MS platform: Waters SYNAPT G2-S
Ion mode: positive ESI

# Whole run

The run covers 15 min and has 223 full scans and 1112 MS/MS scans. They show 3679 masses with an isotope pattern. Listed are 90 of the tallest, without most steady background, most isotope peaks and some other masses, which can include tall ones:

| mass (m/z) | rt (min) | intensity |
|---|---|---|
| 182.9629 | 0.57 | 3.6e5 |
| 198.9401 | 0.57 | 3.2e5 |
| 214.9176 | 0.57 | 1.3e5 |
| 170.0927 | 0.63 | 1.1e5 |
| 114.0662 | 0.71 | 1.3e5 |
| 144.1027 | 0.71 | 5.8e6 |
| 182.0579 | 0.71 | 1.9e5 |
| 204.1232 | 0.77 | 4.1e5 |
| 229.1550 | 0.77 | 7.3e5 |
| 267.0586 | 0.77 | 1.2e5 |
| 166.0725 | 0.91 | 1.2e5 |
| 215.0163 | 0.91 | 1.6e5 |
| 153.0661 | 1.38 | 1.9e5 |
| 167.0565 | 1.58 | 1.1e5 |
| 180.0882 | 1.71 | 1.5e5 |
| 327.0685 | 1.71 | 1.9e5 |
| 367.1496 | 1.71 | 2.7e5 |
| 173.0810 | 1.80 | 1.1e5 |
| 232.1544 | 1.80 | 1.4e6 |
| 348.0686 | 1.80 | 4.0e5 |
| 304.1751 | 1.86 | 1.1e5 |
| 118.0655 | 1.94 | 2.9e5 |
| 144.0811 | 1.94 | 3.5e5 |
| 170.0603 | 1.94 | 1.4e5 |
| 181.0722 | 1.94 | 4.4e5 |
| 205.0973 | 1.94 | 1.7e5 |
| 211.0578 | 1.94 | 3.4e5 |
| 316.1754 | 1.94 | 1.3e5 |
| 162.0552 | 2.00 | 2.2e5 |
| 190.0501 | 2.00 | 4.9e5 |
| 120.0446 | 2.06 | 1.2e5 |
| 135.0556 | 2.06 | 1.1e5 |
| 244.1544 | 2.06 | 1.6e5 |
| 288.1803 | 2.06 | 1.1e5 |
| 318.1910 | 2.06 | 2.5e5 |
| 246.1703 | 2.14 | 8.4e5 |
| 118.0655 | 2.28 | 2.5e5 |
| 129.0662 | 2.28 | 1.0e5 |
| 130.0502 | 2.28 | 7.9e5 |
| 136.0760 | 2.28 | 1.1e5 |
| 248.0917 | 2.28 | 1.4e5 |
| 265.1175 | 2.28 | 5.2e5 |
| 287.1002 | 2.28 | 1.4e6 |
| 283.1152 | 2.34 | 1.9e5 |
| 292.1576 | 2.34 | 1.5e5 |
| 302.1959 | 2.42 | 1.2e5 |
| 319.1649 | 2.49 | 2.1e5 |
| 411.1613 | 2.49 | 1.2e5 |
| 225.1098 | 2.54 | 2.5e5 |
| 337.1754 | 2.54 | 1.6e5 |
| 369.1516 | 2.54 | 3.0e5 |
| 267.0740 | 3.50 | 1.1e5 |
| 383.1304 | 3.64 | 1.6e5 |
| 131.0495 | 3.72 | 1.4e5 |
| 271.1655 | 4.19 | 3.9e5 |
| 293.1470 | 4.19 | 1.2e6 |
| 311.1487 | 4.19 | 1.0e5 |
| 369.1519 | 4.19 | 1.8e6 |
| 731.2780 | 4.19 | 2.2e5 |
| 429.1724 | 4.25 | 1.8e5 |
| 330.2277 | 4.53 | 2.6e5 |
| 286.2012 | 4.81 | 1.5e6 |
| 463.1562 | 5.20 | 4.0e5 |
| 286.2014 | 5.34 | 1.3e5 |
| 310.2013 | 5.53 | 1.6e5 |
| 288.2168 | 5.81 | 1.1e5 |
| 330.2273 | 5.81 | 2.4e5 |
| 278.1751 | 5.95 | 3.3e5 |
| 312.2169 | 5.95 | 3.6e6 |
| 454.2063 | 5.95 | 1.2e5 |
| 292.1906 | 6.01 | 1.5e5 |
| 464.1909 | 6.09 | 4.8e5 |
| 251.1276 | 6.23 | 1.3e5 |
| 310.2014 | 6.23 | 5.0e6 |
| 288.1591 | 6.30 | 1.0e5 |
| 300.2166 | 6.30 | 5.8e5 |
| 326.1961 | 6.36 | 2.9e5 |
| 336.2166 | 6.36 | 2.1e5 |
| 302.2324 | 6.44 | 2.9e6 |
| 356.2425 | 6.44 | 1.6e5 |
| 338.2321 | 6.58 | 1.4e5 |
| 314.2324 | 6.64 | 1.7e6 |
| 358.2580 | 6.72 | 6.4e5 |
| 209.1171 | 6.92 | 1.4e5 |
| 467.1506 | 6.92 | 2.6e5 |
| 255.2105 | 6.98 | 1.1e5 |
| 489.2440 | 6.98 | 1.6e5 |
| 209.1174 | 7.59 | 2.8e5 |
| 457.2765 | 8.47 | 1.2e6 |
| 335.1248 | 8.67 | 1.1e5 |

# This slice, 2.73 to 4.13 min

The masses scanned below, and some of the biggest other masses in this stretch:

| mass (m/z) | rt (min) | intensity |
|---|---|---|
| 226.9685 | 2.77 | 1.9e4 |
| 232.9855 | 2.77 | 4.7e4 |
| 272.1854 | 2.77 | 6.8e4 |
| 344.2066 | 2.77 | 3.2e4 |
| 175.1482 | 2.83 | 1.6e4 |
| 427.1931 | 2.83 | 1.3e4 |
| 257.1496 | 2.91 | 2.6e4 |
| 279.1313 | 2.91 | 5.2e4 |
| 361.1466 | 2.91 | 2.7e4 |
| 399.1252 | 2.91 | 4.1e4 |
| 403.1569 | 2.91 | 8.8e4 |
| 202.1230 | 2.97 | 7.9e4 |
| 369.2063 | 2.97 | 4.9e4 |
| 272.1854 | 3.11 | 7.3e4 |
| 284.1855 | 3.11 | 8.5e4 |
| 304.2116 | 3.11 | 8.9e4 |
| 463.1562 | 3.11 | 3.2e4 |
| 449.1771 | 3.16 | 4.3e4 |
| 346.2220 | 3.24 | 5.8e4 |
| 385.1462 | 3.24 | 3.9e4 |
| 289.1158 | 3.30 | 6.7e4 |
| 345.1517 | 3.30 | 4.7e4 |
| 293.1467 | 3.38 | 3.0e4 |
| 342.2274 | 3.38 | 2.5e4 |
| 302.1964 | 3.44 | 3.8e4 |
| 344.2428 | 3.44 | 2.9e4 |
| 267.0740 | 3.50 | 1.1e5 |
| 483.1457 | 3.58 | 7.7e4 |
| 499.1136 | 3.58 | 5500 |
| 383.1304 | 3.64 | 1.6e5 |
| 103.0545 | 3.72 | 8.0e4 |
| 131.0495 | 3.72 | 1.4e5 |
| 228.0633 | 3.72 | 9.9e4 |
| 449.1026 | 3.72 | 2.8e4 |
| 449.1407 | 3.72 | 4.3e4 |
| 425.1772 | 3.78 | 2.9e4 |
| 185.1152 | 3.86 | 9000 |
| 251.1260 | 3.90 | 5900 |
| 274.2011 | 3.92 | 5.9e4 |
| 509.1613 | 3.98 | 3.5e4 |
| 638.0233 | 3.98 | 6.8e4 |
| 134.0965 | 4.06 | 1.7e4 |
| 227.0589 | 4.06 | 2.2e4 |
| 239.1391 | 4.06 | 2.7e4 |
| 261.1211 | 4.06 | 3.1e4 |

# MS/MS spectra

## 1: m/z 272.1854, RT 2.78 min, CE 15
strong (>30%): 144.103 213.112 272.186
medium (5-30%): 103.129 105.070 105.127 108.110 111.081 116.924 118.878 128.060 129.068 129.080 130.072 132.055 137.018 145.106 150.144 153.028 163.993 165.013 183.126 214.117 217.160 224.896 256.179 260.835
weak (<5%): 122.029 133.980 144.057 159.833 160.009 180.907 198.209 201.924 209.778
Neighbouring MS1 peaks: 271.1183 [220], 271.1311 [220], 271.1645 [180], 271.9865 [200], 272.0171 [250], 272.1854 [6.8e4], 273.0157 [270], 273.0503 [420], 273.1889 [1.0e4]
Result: Formula candidates: C14H26NO4+ 0.32. Precursor loses C3H9N to 213.112. Low-mass fragments fit 144.103 C7H14NO2+.

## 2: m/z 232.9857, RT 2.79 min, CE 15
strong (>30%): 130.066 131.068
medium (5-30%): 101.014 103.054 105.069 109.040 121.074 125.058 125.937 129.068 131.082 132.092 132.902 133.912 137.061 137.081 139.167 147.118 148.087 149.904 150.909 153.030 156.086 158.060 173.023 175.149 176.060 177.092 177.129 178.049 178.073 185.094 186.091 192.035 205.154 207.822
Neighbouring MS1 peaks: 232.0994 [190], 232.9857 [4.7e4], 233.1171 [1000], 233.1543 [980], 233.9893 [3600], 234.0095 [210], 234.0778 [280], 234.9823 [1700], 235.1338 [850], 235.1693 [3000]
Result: Precursor loses SO3 to 153.030.

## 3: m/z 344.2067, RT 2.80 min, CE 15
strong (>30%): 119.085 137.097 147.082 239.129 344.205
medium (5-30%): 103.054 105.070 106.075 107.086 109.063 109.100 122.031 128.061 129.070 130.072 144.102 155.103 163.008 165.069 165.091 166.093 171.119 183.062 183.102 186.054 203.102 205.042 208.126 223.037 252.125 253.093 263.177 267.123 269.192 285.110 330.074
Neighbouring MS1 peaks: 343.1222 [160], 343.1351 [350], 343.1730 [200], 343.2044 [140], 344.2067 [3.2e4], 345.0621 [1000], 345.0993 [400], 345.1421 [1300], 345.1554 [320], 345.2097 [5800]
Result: Tentatively the lipid CAR 10:2;O2 (C17H29NO6, [M+H]+). A better scan would help confirm this. (p = 0.57).
Assigned peaks: m/z 103.054 C8H7+; m/z 105.070 C8H9+; m/z 107.086 C8H11+; m/z 109.100 C8H13+; m/z 119.085 C9H11+; m/z 129.070 C10H9+; m/z 137.097 C9H13O+; m/z 144.102 C7H14NO2+; m/z 165.069 C13H9+; m/z 165.091 C10H13O2+; m/z 183.102 C10H15O3+; m/z 186.054 C11H8NO2+; m/z 239.129 C13H19O4+; m/z 267.123 C14H19O5+; m/z 344.205 C17H30NO6+ (precursor)

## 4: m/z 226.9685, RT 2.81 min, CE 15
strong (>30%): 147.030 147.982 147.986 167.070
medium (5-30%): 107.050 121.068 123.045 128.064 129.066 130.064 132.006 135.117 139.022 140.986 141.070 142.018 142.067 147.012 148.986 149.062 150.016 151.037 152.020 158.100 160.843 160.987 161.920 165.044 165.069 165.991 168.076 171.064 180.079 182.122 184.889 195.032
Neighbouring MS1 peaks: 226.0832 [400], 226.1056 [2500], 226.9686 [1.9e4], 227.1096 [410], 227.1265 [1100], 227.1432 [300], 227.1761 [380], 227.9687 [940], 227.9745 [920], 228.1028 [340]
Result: Precursor loses SO3 to 147.012.

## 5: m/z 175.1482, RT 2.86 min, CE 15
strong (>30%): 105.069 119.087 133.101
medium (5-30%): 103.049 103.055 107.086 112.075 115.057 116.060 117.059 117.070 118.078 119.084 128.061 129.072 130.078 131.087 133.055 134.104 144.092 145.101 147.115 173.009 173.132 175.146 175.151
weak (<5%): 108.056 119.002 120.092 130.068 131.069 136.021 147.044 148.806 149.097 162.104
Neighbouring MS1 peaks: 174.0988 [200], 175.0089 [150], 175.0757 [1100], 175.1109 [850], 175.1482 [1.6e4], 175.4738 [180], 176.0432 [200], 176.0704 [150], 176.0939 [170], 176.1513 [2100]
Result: The ion is C13H19+. (p = 0.99).
Assigned peaks: m/z 103.055 C8H7+; m/z 105.069 C8H9+; m/z 107.086 C8H11+; m/z 117.070 C9H9+; m/z 131.087 C10H11+; m/z 133.101 C10H13+; m/z 145.101 C11H13+

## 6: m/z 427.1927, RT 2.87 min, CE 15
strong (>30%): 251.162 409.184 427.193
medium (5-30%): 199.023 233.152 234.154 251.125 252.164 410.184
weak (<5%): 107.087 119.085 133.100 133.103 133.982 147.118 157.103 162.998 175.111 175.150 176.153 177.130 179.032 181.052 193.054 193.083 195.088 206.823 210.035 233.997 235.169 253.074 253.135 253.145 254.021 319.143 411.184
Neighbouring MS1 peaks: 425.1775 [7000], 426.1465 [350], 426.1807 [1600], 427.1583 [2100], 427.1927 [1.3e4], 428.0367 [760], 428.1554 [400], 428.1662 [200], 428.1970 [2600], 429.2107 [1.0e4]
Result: Ion C19H32NaO9+, likely [M+Na]+ of C19H32O9; structure open. (p = 0.91).
Assigned peaks: m/z 175.150 C13H19+; m/z 233.152 C13H22NaO2+; m/z 235.169 C15H23O2+; m/z 251.125 C12H20NaO4+; m/z 251.162 C13H24NaO3+; m/z 409.184 C19H30NaO8+; m/z 427.193 C19H32NaO9+ (precursor)

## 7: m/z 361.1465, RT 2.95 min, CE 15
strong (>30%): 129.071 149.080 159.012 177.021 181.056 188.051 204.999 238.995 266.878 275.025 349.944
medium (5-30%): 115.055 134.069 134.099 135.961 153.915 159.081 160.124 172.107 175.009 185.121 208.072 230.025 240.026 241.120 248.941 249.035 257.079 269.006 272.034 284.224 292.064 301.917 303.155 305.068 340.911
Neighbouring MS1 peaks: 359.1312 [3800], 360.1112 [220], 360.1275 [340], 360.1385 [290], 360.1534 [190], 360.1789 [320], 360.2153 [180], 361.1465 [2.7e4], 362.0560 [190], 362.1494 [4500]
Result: Low-mass fragments fit 129.071 C10H9+, 115.055 C9H7+.

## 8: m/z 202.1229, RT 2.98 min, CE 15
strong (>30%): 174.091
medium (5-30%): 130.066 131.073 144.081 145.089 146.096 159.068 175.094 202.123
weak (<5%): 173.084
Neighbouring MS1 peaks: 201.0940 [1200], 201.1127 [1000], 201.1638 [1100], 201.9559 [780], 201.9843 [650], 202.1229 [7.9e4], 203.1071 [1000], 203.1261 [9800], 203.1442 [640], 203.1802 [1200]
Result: Tentatively 6-ethoxy-2,4-dimethylquinoline, CCOc1ccc2nc(C)cc(C)c2c1 (C13H15NO, [M+H]+). (p = 0.67). Likely class: Quinolines and derivatives.
Assigned peaks: m/z 130.066 C9H8N+; m/z 144.081 C10H10N+; m/z 146.096 C10H12N+; m/z 174.091 C11H12NO+; m/z 202.123 C13H16NO+ (precursor)
Possible structures for C13H15NO [M+H]+ (probability): 6-ethoxy-2,4-dimethylquinoline, CCOc1ccc2nc(C)cc(C)c2c1 0.67; none of these 0.33

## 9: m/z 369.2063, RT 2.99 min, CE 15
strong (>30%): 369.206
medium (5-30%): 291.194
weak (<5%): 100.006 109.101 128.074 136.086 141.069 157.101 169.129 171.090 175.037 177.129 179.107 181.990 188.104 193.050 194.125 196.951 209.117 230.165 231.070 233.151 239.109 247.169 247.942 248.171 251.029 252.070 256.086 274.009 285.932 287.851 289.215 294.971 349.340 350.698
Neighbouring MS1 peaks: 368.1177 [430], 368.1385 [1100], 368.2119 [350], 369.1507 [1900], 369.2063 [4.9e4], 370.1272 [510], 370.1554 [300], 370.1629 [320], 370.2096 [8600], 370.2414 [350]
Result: Low-mass fragments fit 157.101 C12H13+, 109.101 C8H13+.

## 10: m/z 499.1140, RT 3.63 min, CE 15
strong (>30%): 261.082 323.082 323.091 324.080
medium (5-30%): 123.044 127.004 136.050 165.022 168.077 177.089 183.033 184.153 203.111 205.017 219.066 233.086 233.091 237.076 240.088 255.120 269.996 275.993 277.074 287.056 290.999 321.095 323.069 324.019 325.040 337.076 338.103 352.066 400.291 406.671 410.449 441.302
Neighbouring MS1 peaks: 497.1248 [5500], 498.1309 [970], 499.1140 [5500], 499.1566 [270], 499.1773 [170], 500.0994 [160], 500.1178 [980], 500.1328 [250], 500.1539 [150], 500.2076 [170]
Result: Precursor loses C6H8O6 to 323.082. Low-mass fragments fit 127.004 C5H3O4+.

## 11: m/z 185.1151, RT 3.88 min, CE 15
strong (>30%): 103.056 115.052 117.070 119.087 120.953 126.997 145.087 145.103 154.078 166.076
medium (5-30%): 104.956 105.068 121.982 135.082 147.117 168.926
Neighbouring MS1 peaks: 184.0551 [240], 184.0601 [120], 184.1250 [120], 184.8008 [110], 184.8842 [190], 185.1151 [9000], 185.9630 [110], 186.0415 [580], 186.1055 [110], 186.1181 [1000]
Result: No confident match or formula.

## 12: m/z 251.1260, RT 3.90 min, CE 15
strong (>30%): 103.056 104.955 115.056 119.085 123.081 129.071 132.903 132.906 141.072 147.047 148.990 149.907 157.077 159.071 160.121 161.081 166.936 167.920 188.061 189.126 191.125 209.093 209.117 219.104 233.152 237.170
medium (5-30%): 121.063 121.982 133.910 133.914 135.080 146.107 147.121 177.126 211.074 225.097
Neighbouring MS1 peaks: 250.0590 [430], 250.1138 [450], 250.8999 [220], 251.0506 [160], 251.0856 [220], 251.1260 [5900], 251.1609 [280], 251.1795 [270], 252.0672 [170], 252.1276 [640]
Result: Best ion formula, uncertain: C14H19O4+. This ion alone may not settle the call. Much of the strong signal is not assigned to this ion.

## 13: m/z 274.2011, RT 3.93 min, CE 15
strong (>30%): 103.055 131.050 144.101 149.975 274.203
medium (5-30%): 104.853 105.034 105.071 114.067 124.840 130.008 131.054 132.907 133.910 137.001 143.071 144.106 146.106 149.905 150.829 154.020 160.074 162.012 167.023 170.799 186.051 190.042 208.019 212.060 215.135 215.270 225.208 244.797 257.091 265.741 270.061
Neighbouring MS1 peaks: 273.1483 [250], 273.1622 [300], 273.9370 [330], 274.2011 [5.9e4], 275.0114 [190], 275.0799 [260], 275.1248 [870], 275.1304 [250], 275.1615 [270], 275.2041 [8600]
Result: Unknown.

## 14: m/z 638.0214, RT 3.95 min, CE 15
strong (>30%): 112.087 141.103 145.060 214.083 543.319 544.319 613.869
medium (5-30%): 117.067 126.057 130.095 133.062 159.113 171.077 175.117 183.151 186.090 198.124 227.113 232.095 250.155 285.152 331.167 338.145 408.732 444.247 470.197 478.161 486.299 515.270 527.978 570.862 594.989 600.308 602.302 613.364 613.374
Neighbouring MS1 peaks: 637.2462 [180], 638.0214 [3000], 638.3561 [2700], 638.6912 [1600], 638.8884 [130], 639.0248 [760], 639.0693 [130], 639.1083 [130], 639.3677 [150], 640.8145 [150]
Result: Low-mass fragments fit 145.060 C5H9N2O3+, 141.103 C7H13N2O+. The spectrum may be mixed.

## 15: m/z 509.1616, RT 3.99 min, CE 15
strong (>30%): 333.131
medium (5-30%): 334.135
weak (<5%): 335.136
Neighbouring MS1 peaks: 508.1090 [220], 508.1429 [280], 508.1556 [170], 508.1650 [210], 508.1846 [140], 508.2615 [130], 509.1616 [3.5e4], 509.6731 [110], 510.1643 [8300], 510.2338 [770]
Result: Best ion formula, uncertain: C22H30NaO12+. (p = 0.85).
Assigned peaks: m/z 333.131 C16H22NaO6+

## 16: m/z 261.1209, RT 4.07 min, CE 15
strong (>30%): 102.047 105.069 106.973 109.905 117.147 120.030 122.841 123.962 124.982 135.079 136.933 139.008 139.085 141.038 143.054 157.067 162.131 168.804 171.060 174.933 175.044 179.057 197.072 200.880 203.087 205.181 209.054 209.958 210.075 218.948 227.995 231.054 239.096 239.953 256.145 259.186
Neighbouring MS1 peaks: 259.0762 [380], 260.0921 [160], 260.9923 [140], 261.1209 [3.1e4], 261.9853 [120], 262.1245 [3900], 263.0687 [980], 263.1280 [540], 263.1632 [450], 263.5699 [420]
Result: The ion is C12H18N2NaO3+. This ion alone may not settle the call. Much of the strong signal is not assigned to this ion.

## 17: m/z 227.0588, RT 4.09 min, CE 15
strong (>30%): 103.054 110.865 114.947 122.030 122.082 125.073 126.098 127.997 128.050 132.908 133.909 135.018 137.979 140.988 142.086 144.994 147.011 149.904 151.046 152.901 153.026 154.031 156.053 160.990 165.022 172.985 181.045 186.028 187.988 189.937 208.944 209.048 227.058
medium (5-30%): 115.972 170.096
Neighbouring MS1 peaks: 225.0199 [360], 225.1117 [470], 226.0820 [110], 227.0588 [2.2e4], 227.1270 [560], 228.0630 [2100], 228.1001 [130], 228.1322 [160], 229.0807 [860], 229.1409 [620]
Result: Best ion formula, uncertain: C8H11N4O2S+. A better scan would help confirm this. Much of the strong signal is not assigned to this ion.

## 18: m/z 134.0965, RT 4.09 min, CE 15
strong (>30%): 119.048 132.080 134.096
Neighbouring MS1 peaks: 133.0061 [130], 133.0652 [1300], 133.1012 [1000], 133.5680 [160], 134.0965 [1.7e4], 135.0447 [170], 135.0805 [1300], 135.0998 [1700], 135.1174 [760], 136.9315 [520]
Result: Best ion formula, uncertain: C9H12N+. A better scan would help confirm this.

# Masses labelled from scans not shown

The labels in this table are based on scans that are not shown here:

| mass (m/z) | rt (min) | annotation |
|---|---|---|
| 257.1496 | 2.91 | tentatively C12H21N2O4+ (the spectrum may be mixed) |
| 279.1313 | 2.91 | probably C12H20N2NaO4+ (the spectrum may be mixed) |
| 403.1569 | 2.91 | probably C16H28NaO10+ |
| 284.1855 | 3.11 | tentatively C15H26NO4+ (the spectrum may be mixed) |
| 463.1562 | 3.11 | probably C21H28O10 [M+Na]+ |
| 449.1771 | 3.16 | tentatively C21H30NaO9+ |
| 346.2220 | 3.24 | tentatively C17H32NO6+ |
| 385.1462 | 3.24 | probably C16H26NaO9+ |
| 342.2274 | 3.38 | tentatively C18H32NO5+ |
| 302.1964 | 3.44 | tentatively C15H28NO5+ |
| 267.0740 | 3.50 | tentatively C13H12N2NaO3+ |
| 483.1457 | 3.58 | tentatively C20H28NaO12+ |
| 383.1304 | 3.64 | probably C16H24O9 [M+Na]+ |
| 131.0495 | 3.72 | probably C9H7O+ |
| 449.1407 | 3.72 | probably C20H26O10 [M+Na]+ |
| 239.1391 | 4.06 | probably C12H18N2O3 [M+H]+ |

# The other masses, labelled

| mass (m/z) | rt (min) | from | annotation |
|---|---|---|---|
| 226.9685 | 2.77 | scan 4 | unknown |
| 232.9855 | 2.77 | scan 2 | unknown |
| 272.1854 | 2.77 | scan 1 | unknown |
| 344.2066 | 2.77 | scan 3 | tentatively CAR 10:2;O2, C17H29NO6 [M+H]+ |
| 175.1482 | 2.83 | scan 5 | C13H19+ |
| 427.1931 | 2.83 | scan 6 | probably C19H32O9 [M+Na]+ |
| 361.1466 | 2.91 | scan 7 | unknown |
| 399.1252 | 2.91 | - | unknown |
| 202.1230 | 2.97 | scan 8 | tentatively 6-ethoxy-2,4-dimethylquinoline, C13H15NO [M+H]+ |
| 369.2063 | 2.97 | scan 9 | unknown |
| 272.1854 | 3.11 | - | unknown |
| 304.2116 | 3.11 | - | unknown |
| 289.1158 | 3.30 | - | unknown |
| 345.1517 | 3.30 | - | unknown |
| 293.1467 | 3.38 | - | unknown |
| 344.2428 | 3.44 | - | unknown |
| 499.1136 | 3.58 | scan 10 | unknown |
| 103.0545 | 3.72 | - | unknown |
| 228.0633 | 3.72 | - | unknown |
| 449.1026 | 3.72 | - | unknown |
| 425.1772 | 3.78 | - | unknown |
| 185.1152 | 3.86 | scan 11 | unknown |
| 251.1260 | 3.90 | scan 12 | tentatively C14H19O4+ (the spectrum may be mixed) |
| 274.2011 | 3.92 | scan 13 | unknown |
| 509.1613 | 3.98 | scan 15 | tentatively C22H30NaO12+ |
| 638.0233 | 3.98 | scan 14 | unknown |
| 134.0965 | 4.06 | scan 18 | tentatively C9H12N+ |
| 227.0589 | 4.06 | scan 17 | tentatively C8H11N4O2S+ (the spectrum may be mixed) |
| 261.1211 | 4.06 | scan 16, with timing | probably [M+Na]+ of the molecule that gives 239.1391 (C12H18N2O3) |

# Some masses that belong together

- At 4.06 min, 2 masses probably come from one molecule, C12H18N2O3: 239.1391 [M+H]+ and 261.1211 [M+Na]+.